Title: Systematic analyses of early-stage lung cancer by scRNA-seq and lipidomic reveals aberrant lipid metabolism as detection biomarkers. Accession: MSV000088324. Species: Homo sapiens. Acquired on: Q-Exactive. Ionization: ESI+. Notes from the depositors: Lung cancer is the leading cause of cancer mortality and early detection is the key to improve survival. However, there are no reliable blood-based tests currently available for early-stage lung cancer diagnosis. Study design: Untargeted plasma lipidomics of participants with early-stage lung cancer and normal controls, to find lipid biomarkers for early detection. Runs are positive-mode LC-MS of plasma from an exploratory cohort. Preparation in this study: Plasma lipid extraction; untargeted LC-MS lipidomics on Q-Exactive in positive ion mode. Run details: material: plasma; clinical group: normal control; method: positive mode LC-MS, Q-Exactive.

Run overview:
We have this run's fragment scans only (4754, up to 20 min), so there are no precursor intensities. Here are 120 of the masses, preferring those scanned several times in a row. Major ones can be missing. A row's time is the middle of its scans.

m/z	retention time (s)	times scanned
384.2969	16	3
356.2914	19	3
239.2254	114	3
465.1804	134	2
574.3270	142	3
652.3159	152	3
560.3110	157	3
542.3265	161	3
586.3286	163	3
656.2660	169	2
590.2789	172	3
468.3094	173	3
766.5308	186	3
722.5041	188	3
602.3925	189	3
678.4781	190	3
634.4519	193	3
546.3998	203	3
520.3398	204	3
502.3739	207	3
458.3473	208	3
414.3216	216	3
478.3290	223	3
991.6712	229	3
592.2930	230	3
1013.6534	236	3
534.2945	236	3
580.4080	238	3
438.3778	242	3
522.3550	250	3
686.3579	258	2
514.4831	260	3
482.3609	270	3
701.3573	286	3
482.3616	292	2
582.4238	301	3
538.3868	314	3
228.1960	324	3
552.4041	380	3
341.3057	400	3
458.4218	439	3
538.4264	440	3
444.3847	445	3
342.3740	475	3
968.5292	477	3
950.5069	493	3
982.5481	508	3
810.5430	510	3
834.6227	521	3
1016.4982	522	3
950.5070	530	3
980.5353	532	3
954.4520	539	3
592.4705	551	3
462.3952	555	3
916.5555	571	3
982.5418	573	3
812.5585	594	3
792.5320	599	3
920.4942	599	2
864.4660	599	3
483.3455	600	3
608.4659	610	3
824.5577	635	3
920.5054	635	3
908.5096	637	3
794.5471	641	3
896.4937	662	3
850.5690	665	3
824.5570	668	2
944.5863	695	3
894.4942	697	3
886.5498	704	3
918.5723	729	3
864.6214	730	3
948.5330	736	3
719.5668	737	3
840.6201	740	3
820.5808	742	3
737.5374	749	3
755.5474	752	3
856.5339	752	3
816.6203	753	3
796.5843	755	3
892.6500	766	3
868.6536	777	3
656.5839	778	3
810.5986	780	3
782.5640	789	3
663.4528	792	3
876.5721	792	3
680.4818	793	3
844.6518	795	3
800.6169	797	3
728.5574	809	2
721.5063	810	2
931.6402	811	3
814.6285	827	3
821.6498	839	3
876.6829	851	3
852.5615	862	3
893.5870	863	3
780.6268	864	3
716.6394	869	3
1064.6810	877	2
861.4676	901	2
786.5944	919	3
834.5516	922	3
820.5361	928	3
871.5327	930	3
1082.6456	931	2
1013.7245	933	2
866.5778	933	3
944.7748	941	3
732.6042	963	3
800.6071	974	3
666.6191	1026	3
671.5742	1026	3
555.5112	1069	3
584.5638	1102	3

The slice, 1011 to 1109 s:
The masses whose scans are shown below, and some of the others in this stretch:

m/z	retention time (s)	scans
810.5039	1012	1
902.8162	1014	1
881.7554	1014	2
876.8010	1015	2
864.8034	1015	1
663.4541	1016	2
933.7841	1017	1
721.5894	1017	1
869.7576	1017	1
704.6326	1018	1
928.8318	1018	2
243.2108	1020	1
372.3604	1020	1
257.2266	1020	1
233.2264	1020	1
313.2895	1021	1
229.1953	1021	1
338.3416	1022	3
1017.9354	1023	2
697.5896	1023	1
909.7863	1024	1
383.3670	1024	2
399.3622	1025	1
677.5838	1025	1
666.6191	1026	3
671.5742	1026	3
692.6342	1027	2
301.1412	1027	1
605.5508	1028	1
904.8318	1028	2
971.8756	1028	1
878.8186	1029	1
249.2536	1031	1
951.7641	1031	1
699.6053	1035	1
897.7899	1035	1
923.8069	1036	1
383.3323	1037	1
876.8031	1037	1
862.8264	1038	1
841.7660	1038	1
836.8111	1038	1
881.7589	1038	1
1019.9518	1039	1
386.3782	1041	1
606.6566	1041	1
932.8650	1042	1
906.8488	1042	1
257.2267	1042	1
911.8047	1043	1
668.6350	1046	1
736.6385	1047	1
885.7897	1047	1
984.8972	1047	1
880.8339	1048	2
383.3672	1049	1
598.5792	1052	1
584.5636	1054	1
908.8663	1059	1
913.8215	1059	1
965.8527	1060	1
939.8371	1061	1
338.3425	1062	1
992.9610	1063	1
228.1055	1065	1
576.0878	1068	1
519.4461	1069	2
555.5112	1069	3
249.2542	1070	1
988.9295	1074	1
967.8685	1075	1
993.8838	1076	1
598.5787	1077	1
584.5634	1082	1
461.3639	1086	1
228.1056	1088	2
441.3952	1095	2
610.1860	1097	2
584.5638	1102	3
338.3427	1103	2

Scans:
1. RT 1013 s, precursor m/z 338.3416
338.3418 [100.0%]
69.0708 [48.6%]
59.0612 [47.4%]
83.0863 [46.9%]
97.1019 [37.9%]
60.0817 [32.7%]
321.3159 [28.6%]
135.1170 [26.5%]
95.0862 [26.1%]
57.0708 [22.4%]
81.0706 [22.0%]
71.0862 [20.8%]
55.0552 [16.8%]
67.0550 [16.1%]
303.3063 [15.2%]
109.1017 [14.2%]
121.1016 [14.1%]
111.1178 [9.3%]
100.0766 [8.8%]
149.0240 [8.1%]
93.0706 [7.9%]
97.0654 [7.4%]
Ion C22H44NO+, likely [M+H]+ of C22H43NO; structure open. (p = 0.81).
Assigned peaks:
338.3418 C22H44NO+ precursor
321.3159 C22H41O+ (NH3 lost)
303.3063 C22H39+ (H2O + NH3 lost)
135.1170 C10H15+
121.1016 C9H13+
111.1178 C8H15+
109.1017 C8H13+
100.0766 C5H10NO+
97.1019 C7H13+
97.0654 C6H9O+
95.0862 C7H11+
93.0706 C7H9+
83.0863 C6H11+
81.0706 C6H9+
71.0862 C5H11+
69.0708 C5H9+
67.0550 C5H7+
60.0817 C3H10N+
57.0708 C4H9+
55.0552 C4H7+

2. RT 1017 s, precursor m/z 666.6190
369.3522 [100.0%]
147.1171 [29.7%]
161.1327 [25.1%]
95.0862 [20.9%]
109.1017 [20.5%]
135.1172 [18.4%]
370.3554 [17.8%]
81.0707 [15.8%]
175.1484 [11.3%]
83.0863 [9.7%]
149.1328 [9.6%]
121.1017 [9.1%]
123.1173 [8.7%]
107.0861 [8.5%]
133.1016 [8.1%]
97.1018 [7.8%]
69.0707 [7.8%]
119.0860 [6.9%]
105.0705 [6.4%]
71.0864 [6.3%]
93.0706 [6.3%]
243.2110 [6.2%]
Level 3: CE 18:2 | C45H76O2 | [M+NH4]+.
Assigned peaks:
369.3522 C27H45+
243.2110 C18H27+
175.1484 C13H19+
161.1327 C12H17+
149.1328 C11H17+
147.1171 C11H15+
135.1172 C10H15+
133.1016 C10H13+
123.1173 C9H15+
121.1017 C9H13+
119.0860 C9H11+
109.1017 C8H13+
107.0861 C8H11+
105.0705 C8H9+
97.1018 C7H13+
95.0862 C7H11+
93.0706 C7H9+
83.0863 C6H11+
81.0707 C6H9+
71.0864 C5H11+
69.0707 C5H9+

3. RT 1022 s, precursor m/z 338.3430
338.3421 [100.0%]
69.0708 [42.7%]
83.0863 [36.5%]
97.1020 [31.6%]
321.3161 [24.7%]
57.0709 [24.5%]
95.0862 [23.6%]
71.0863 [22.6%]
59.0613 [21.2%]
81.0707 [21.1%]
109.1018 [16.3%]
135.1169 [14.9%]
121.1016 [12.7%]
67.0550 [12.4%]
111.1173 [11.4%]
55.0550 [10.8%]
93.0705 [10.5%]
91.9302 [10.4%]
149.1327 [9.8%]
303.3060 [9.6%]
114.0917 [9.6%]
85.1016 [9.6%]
Ion C22H44NO+, likely [M+H]+ of C22H43NO; structure open. (p = 0.92). Likely class: Fatty Acyls.
Assigned peaks:
338.3421 C22H44NO+ precursor
321.3161 C22H41O+ (NH3 lost)
303.3060 C22H39+ (H2O + NH3 lost)
149.1327 C11H17+
135.1169 C10H15+
121.1016 C9H13+
114.0917 C6H12NO+
111.1173 C8H15+
109.1018 C8H13+
97.1020 C7H13+
95.0862 C7H11+
93.0705 C7H9+
85.1016 C6H13+
83.0863 C6H11+
81.0707 C6H9+
71.0863 C5H11+
69.0708 C5H9+
67.0550 C5H7+
57.0709 C4H9+
55.0550 C4H7+

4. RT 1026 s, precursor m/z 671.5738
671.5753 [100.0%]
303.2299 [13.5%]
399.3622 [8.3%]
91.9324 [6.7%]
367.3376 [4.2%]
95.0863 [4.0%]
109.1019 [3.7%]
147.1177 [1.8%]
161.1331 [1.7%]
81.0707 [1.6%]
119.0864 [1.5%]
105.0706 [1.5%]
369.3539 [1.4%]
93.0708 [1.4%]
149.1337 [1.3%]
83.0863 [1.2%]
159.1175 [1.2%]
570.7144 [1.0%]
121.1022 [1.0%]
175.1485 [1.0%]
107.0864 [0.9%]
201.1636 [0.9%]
Comes out with scan 2, and the two masses fit one molecule, C45H76O2, as [M+NH4]+ there and [M+Na]+ here. The ion is then C45H76NaO2+.
Assigned peaks:
671.5753 C45H76NaO2+ precursor
303.2299 C18H32NaO2+
175.1485 C13H19+
161.1331 C12H17+
159.1175 C12H15+
149.1337 C11H17+
147.1177 C11H15+
121.1022 C9H13+
119.0864 C9H11+
109.1019 C8H13+
107.0864 C8H11+
105.0706 C8H9+
95.0863 C7H11+
93.0708 C7H9+
83.0863 C6H11+
81.0707 C6H9+

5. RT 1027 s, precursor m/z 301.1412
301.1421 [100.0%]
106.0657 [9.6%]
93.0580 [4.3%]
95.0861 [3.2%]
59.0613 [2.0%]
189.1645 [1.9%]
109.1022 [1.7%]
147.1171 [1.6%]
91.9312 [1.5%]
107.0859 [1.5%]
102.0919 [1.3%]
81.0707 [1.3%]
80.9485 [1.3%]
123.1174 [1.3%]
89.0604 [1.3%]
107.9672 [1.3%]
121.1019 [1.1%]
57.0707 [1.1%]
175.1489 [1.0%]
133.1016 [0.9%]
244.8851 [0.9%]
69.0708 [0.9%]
Ion formula probably C16H22NaO4+.

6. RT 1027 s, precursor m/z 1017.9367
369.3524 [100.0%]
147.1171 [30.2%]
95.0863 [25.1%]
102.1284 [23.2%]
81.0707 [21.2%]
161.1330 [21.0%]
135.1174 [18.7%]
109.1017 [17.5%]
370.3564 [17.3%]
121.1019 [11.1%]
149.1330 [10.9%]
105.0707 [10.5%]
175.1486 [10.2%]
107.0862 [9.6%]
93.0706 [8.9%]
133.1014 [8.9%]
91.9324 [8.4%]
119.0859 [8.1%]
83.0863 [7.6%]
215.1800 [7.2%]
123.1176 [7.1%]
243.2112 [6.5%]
Small ions: 149.1330 C11H17+, 135.1174 C10H15+, 123.1176 C9H15+, 121.1019 C9H13+, 119.0859 C9H11+, 109.1017 C8H13+, 107.0862 C8H11+, 105.0707 C8H9+, 102.1284 C6H16N+, 95.0863 C7H11+, 93.0706 C7H9+, 83.0863 C6H11+, 81.0707 C6H9+. No confident formula. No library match.

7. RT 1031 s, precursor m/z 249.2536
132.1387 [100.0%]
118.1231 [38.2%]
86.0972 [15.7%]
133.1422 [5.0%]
Small ions: 132.1387 C7H18NO+, 118.1231 C6H16NO+. No confident formula. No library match.

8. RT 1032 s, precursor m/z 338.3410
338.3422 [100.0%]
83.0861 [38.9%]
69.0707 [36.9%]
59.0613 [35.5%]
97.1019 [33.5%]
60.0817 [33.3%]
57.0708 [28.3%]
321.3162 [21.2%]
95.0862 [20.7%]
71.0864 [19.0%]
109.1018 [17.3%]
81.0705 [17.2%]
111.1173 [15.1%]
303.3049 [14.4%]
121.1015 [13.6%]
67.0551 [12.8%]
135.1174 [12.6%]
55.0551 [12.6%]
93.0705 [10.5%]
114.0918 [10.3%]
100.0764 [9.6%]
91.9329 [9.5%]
Ion C22H44NO+, likely [M+H]+ of C22H43NO; structure open. (p = 0.81).
Assigned peaks:
338.3422 C22H44NO+ precursor
321.3162 C22H41O+ (NH3 lost)
303.3049 C22H39+ (H2O + NH3 lost)
135.1174 C10H15+
121.1015 C9H13+
114.0918 C6H12NO+
111.1173 C8H15+
109.1018 C8H13+
100.0764 C5H10NO+
97.1019 C7H13+
95.0862 C7H11+
93.0705 C7H9+
83.0861 C6H11+
81.0705 C6H9+
71.0864 C5H11+
69.0707 C5H9+
67.0551 C5H7+
60.0817 C3H10N+
57.0708 C4H9+
55.0551 C4H7+

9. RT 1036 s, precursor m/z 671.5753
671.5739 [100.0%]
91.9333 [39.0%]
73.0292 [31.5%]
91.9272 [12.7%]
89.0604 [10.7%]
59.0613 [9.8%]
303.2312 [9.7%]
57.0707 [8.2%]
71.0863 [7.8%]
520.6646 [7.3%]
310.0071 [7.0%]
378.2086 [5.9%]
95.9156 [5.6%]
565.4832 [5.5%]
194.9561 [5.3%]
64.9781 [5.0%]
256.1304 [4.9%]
This mass peaks at the same time as that of scan 2, and together they fit one molecule, C45H76O2, as [M+NH4]+ there and [M+Na]+ here. That would make the ion C45H76NaO2+.

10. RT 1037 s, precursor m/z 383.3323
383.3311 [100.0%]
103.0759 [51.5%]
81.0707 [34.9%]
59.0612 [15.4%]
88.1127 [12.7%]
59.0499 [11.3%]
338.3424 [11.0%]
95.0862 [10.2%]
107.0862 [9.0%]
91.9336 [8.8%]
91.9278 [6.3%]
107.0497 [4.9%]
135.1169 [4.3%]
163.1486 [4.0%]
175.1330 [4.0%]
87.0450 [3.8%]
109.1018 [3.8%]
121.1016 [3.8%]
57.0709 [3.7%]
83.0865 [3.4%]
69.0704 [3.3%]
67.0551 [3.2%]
Ion formula probably C27H43O+. A better scan would help confirm this.

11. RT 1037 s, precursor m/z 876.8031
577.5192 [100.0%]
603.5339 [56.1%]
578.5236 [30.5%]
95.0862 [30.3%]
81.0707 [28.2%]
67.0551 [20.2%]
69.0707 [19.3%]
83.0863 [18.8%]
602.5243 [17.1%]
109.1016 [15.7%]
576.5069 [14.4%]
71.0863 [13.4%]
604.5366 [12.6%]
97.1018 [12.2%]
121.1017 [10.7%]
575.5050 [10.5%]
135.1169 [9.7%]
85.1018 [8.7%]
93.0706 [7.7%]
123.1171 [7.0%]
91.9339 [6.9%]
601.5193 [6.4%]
Lipid: TG 52:2 (C55H102O6, [M+NH4]+).
Assigned peaks:
603.5339 C39H71O4+
577.5192 C37H69O4+
575.5050 C37H67O4+
135.1169 C10H15+
123.1171 C9H15+
121.1017 C9H13+
109.1016 C8H13+
97.1018 C7H13+
95.0862 C7H11+
93.0706 C7H9+
85.1018 C6H13+
83.0863 C6H11+
81.0707 C6H9+
71.0863 C5H11+
69.0707 C5H9+
67.0551 C5H7+

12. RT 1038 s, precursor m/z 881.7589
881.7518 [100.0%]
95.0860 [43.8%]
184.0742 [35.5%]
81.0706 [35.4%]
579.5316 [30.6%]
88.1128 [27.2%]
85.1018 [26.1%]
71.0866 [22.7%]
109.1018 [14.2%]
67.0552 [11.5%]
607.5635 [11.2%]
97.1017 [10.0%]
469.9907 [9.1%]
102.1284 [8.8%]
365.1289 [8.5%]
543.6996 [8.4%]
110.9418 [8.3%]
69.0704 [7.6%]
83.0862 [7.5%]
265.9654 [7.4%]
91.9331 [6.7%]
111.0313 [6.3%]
Comes out with scan 11, and together they fit one molecule, C55H102O6, as [M+NH4]+ there and [M+Na]+ here. Without that clue: Small ions: 109.1018 C8H13+, 102.1284 C6H16N+, 97.1017 C7H13+, 95.0860 C7H11+, 88.1128 C5H14N+, 85.1018 C6H13+, 83.0862 C6H11+, 81.0706 C6H9+, 71.0866 C5H11+, 69.0704 C5H9+, 67.0552 C5H7+. No confident formula. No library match.

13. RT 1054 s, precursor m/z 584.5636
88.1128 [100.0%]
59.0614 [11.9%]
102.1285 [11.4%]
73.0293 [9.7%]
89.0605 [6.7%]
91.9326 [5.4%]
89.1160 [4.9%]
Small ions: 102.1285 C6H16N+, 89.0605 C4H9O2+, 88.1128 C5H14N+, 73.0293 C3H5O2+. Ranked ion formulas (unconfirmed): C36H74NO4+, score 0.68. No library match.

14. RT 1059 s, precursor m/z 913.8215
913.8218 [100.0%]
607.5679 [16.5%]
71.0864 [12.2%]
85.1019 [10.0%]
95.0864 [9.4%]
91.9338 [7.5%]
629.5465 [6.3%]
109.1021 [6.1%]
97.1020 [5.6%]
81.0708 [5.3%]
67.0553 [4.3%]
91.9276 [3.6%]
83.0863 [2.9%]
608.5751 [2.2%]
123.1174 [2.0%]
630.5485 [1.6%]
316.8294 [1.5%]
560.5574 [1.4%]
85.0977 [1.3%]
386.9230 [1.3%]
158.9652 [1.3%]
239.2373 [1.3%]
Ion formula probably C57H110NaO6+.
Assigned peaks:
913.8218 C57H110NaO6+ precursor
629.5465 C39H74NaO4+
239.2373 C16H31O+
123.1174 C9H15+
109.1021 C8H13+
97.1020 C7H13+
95.0864 C7H11+
85.1019 C6H13+
83.0863 C6H11+
81.0708 C6H9+
71.0864 C5H11+
67.0553 C5H7+

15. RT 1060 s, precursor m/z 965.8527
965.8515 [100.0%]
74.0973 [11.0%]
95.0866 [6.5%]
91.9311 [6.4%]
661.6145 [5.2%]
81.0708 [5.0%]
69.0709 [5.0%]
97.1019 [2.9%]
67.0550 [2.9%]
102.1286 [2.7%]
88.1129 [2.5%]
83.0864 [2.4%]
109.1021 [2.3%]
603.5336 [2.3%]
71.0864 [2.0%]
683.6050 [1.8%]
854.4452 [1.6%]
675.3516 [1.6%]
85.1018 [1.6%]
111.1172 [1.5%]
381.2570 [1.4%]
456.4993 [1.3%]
Ion formula C61H114NaO6+; adduct and structure open. (p = 0.96). Likely class: Glycerolipids. This ion alone may not settle the call.
Assigned peaks:
965.8515 C61H114NaO6+ precursor
683.6050 C45H79O4+
111.1172 C8H15+
109.1021 C8H13+
97.1019 C7H13+
95.0866 C7H11+
85.1018 C6H13+
83.0864 C6H11+
81.0708 C6H9+
71.0864 C5H11+
69.0709 C5H9+
67.0550 C5H7+

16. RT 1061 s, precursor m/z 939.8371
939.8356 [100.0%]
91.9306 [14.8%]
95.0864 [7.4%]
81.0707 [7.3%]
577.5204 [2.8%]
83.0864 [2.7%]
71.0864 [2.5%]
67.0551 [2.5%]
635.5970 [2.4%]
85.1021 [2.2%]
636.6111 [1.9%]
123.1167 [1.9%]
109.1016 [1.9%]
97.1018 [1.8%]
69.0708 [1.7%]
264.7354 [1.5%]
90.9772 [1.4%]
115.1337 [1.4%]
Ion formula C59H112NaO6+; adduct and structure open. (p = 0.97). Likely class: Glycerolipids. This ion alone may not settle the call.
Assigned peaks:
939.8356 C59H112NaO6+ precursor
123.1167 C9H15+
109.1016 C8H13+
97.1018 C7H13+
95.0864 C7H11+
85.1021 C6H13+
83.0864 C6H11+
81.0707 C6H9+
71.0864 C5H11+
69.0708 C5H9+
67.0551 C5H7+

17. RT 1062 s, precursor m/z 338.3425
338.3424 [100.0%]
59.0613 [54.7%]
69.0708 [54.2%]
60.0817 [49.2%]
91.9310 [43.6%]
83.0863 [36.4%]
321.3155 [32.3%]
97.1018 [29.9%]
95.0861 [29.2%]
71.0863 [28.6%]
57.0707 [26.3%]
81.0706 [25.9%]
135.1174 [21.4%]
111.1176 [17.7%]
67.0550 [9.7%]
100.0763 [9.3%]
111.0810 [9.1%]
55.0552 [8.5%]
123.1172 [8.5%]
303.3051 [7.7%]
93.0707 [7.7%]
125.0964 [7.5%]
Ion C22H44NO+, likely [M+H]+ of C22H43NO; structure open. (p = 0.81).
Assigned peaks:
338.3424 C22H44NO+ precursor
321.3155 C22H41O+ (NH3 lost)
303.3051 C22H39+ (H2O + NH3 lost)
135.1174 C10H15+
125.0964 C8H13O+
123.1172 C9H15+
111.1176 C8H15+
111.0810 C7H11O+
100.0763 C5H10NO+
97.1018 C7H13+
95.0861 C7H11+
93.0707 C7H9+
83.0863 C6H11+
81.0706 C6H9+
71.0863 C5H11+
69.0708 C5H9+
67.0550 C5H7+
60.0817 C3H10N+
57.0707 C4H9+
55.0552 C4H7+

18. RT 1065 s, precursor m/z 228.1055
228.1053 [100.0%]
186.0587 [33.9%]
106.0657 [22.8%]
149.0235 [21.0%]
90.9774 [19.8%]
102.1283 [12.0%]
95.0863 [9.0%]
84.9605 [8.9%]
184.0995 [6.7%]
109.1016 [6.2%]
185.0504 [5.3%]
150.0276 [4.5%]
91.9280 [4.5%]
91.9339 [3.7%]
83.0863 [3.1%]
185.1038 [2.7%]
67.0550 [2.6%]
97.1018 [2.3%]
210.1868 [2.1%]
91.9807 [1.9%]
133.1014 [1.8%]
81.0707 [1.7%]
Ion formula probably C11H18NO2S+. The call may need more than this one scan.

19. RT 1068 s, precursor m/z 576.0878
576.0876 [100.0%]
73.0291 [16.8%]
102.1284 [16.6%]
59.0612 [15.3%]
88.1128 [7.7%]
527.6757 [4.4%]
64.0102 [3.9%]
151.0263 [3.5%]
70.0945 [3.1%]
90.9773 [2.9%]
Small ions: 102.1284 C6H16N+, 88.1128 C5H14N+, 73.0291 C3H5O2+, 59.0612 C2H7N2+. No confident formula. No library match.

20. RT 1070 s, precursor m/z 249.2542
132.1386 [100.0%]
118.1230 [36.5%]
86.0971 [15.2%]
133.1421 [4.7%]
Small ions: 132.1386 C7H18NO+, 118.1230 C6H16NO+. No confident formula. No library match.

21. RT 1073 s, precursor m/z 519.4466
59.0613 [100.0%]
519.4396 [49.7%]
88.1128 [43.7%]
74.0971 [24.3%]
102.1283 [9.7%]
Small ions: 102.1283 C6H16N+, 88.1128 C5H14N+, 74.0971 C4H12N+, 59.0613 C2H7N2+. No confident formula. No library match.

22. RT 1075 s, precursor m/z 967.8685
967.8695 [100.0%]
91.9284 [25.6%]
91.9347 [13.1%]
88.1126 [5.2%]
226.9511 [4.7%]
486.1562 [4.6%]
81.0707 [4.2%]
Ion formula probably C58H115N2O8+. A better scan would help confirm this.

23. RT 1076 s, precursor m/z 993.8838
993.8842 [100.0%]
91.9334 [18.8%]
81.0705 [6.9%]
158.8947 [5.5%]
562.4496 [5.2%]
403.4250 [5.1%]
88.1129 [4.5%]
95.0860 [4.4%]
Ion formula C63H118NaO6+; adduct and structure open. This ion alone may not settle the call.

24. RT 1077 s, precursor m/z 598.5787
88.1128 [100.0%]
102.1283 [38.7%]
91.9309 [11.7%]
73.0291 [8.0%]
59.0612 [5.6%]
Ion formula probably C37H76NO4+. (p = 0.62).
Assigned peaks:
73.0291 C3H5O2+

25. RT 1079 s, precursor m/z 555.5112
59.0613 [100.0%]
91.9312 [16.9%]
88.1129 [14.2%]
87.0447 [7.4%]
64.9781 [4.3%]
Ranked ion formulas (unconfirmed): C33H67N2O4+, score 0.64. If right, neutral C33H66N2O4, [M+H]+. Assuming C33H67N2O4+: peaks explained: 88.1129 C5H14N+, 87.0447 C4H7O2+, 59.0613 C2H7N2+. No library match.

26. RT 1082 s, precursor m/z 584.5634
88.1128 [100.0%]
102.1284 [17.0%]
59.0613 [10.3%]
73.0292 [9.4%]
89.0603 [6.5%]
Small ions: 102.1284 C6H16N+, 89.0603 C4H9O2+, 88.1128 C5H14N+, 73.0292 C3H5O2+. Ranked ion formulas (unconfirmed): C36H74NO4+, score 0.65. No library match.

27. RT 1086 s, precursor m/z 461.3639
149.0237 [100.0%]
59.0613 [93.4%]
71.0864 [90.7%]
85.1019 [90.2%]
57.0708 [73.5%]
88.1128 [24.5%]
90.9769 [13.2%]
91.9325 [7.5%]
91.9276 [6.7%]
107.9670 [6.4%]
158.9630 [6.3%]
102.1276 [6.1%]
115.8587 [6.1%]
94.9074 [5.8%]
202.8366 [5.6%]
Tentatively 2-O-(8-methylnonyl) 1-O-undecyl benzene-1,2-dicarboxylate, CCCCCCCCCCCOC(=O)c1ccccc1C(=O)OCCCCCCCC(C)C or a related isomer (C29H48O4, [M+H]+). A better scan would help confirm this. (p = 0.51).
Assigned peaks:
149.0237 C8H5O3+
85.1019 C6H13+
71.0864 C5H11+
57.0708 C4H9+

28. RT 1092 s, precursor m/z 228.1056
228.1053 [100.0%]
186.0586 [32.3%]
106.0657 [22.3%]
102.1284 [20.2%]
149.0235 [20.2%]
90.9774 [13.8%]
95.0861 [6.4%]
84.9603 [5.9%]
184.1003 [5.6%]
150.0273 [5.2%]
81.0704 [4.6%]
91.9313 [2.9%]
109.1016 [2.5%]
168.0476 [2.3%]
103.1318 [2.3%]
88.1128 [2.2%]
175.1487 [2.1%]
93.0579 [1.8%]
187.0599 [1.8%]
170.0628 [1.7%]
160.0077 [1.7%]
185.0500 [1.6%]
Ion formula probably C11H18NO2S+. The call may need more than this one scan.

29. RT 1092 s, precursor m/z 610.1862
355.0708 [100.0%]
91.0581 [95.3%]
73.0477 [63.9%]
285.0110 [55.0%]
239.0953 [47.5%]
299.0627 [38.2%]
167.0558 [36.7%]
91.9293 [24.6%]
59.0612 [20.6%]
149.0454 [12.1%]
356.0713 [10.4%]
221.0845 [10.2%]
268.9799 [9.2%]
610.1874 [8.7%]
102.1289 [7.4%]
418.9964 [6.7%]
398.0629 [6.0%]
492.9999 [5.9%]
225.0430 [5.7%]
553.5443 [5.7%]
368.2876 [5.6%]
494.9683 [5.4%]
Likely siloxane background ion. (p = 0.95)

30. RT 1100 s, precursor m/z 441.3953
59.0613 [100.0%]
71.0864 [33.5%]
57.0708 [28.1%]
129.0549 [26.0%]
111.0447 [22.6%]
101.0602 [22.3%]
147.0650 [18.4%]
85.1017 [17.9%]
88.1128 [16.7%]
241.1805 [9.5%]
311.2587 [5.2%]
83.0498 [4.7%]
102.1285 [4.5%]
Ion C27H53O4+, likely [M+H]+ of C27H52O4; structure open. (p = 0.90). Likely class: Fatty Acyls.
Assigned peaks:
311.2587 C19H35O3+ (C8H18O lost)
241.1805 C14H25O3+
147.0650 C6H11O4+
129.0549 C6H9O3+
111.0447 C6H7O2+
101.0602 C5H9O2+
85.1017 C6H13+
83.0498 C5H7O+
71.0864 C5H11+
57.0708 C4H9+
Ranked candidates for C27H52O4 [M+H]+:
CCCCCCCCCCCCCOC(=O)CCCCC(=O)OCCCCCCCC (in silico) 0.14
not listed 0.86

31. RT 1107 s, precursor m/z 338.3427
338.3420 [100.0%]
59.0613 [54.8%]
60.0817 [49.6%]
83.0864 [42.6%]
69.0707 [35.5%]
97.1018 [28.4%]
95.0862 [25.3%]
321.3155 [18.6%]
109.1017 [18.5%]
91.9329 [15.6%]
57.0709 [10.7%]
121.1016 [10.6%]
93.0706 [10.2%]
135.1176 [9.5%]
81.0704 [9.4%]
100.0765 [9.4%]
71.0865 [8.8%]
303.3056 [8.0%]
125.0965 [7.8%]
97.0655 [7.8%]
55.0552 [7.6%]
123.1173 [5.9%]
Ion C22H44NO+, likely [M+H]+ of C22H43NO; structure open. (p = 0.80).
Assigned peaks:
338.3420 C22H44NO+ precursor
321.3155 C22H41O+ (NH3 lost)
303.3056 C22H39+ (H2O + NH3 lost)
135.1176 C10H15+
125.0965 C8H13O+
123.1173 C9H15+
121.1016 C9H13+
109.1017 C8H13+
100.0765 C5H10NO+
97.1018 C7H13+
97.0655 C6H9O+
95.0862 C7H11+
93.0706 C7H9+
83.0864 C6H11+
81.0704 C6H9+
71.0865 C5H11+
69.0707 C5H9+
60.0817 C3H10N+
57.0709 C4H9+
55.0552 C4H7+

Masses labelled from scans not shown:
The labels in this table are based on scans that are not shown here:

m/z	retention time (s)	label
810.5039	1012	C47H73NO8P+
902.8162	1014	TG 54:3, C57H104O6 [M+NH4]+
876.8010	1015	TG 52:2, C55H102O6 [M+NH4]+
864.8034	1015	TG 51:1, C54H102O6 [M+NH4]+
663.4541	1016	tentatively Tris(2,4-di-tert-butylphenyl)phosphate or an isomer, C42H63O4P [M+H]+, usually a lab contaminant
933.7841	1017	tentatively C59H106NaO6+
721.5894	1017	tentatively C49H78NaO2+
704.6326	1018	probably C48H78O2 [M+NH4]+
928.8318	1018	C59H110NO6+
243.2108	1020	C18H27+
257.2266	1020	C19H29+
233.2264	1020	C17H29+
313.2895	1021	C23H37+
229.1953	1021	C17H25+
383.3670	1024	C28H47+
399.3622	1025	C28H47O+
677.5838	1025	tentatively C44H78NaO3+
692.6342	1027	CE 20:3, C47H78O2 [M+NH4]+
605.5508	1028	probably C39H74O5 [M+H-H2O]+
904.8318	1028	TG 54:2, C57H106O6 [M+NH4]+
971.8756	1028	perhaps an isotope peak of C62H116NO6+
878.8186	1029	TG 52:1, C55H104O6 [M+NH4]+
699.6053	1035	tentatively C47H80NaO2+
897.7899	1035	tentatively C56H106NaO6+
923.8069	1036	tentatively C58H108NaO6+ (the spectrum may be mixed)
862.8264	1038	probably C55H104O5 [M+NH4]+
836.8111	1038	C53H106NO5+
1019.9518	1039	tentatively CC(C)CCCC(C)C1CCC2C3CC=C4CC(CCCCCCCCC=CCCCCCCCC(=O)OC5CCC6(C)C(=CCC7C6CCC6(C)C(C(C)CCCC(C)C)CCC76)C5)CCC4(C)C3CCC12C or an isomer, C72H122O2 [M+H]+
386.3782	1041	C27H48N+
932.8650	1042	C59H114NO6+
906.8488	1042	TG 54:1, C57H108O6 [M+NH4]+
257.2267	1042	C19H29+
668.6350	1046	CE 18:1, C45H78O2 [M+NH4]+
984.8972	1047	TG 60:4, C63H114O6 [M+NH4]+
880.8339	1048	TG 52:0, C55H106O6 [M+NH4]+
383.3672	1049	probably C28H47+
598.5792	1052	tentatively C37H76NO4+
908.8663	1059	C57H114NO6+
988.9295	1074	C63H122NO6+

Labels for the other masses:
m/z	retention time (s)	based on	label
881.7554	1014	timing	probably [M+Na]+ of the molecule that gives 876.8010 (TG 52:2)
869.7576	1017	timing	probably [M+Na]+ of the molecule that gives 864.8034 (TG 51:1)
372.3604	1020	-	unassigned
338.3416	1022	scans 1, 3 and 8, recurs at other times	probably C22H43NO [M+H]+ (perhaps background, or a peak's tail)
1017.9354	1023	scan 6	unassigned
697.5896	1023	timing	probably [M+Na]+ of the molecule that gives 692.6342 (CE 20:3)
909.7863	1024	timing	probably [M+Na]+ of the molecule that gives 904.8318 (TG 54:2)
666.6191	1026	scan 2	CE 18:2, C45H76O2 [M+NH4]+
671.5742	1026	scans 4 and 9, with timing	probably [M+Na]+ of the molecule that gives 666.6191 (CE 18:2)
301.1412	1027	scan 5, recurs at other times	tentatively C16H22NaO4+ (perhaps background, or a peak's tail)
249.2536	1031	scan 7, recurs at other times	unassigned (perhaps background, or a peak's tail)
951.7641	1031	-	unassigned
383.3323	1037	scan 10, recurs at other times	tentatively C27H43O+ (perhaps background, or a peak's tail)
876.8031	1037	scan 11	TG 52:2, C55H102O6 [M+NH4]+
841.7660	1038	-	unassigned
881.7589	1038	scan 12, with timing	probably [M+Na]+ of the molecule that gives 876.8031 (TG 52:2)
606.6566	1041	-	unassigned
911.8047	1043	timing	probably [M+Na]+ of the molecule that gives 906.8488 (TG 54:1)
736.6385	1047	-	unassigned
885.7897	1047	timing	probably [M+Na]+ of the molecule that gives 880.8339 (TG 52:0)
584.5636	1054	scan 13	unassigned
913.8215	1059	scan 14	tentatively C57H110NaO6+
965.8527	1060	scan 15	probably C61H114NaO6+
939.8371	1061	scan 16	probably C59H112NaO6+
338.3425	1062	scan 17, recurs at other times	probably C22H43NO [M+H]+ (perhaps background, or a peak's tail)
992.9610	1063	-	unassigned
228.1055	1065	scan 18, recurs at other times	tentatively C11H18NO2S+ (perhaps background, or a peak's tail)
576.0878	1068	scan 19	unassigned
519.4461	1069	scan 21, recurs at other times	unassigned (perhaps background, or a peak's tail)
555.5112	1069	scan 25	unassigned
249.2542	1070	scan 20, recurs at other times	unassigned (perhaps background, or a peak's tail)
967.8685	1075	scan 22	tentatively C58H115N2O8+
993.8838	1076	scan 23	probably C63H118NaO6+
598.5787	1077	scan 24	tentatively C37H76NO4+
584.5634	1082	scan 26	unassigned
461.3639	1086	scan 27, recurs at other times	tentatively 2-O-(8-methylnonyl) 1-O-undecyl benzene-1,2-dicarboxylate or an isomer, C29H48O4 [M+H]+, usually a lab contaminant (perhaps background, or a peak's tail)
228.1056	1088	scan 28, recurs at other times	tentatively C11H18NO2S+ (perhaps background, or a peak's tail)
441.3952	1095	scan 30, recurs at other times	probably C27H52O4 [M+H]+ (perhaps background, or a peak's tail)
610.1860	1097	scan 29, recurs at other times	probably a siloxane background ion (perhaps background, or a peak's tail)
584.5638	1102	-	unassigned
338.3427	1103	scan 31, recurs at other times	probably C22H43NO [M+H]+ (perhaps background, or a peak's tail)

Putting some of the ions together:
- At 1015 s, 2 masses probably come from one molecule, TG 52:2 (C55H102O6): 876.8010 [M+NH4]+ and 881.7554 [M+Na]+.
- At 1015 s, 2 masses probably come from one molecule, TG 51:1 (C54H102O6): 864.8034 [M+NH4]+ and 869.7576 [M+Na]+.
- At 1026 s, 2 masses probably come from one molecule, CE 18:2 (C45H76O2): 666.6191 [M+NH4]+ and 671.5742 [M+Na]+.
- At 1027 s, 2 masses probably come from one molecule, CE 20:3 (C47H78O2): 692.6342 [M+NH4]+ and 697.5896 [M+Na]+.
- At 1028 s, 2 masses probably come from one molecule, TG 54:2 (C57H106O6): 904.8318 [M+NH4]+ and 909.7863 [M+Na]+.
- At 1037 s, 2 masses probably come from one molecule, TG 52:2 (C55H102O6): 876.8031 [M+NH4]+ and 881.7589 [M+Na]+.
- At 1042 s, 2 masses probably come from one molecule, TG 54:1 (C57H108O6): 906.8488 [M+NH4]+ and 911.8047 [M+Na]+.
- At 1048 s, 2 masses probably come from one molecule, TG 52:0 (C55H106O6): 880.8339 [M+NH4]+ and 885.7897 [M+Na]+.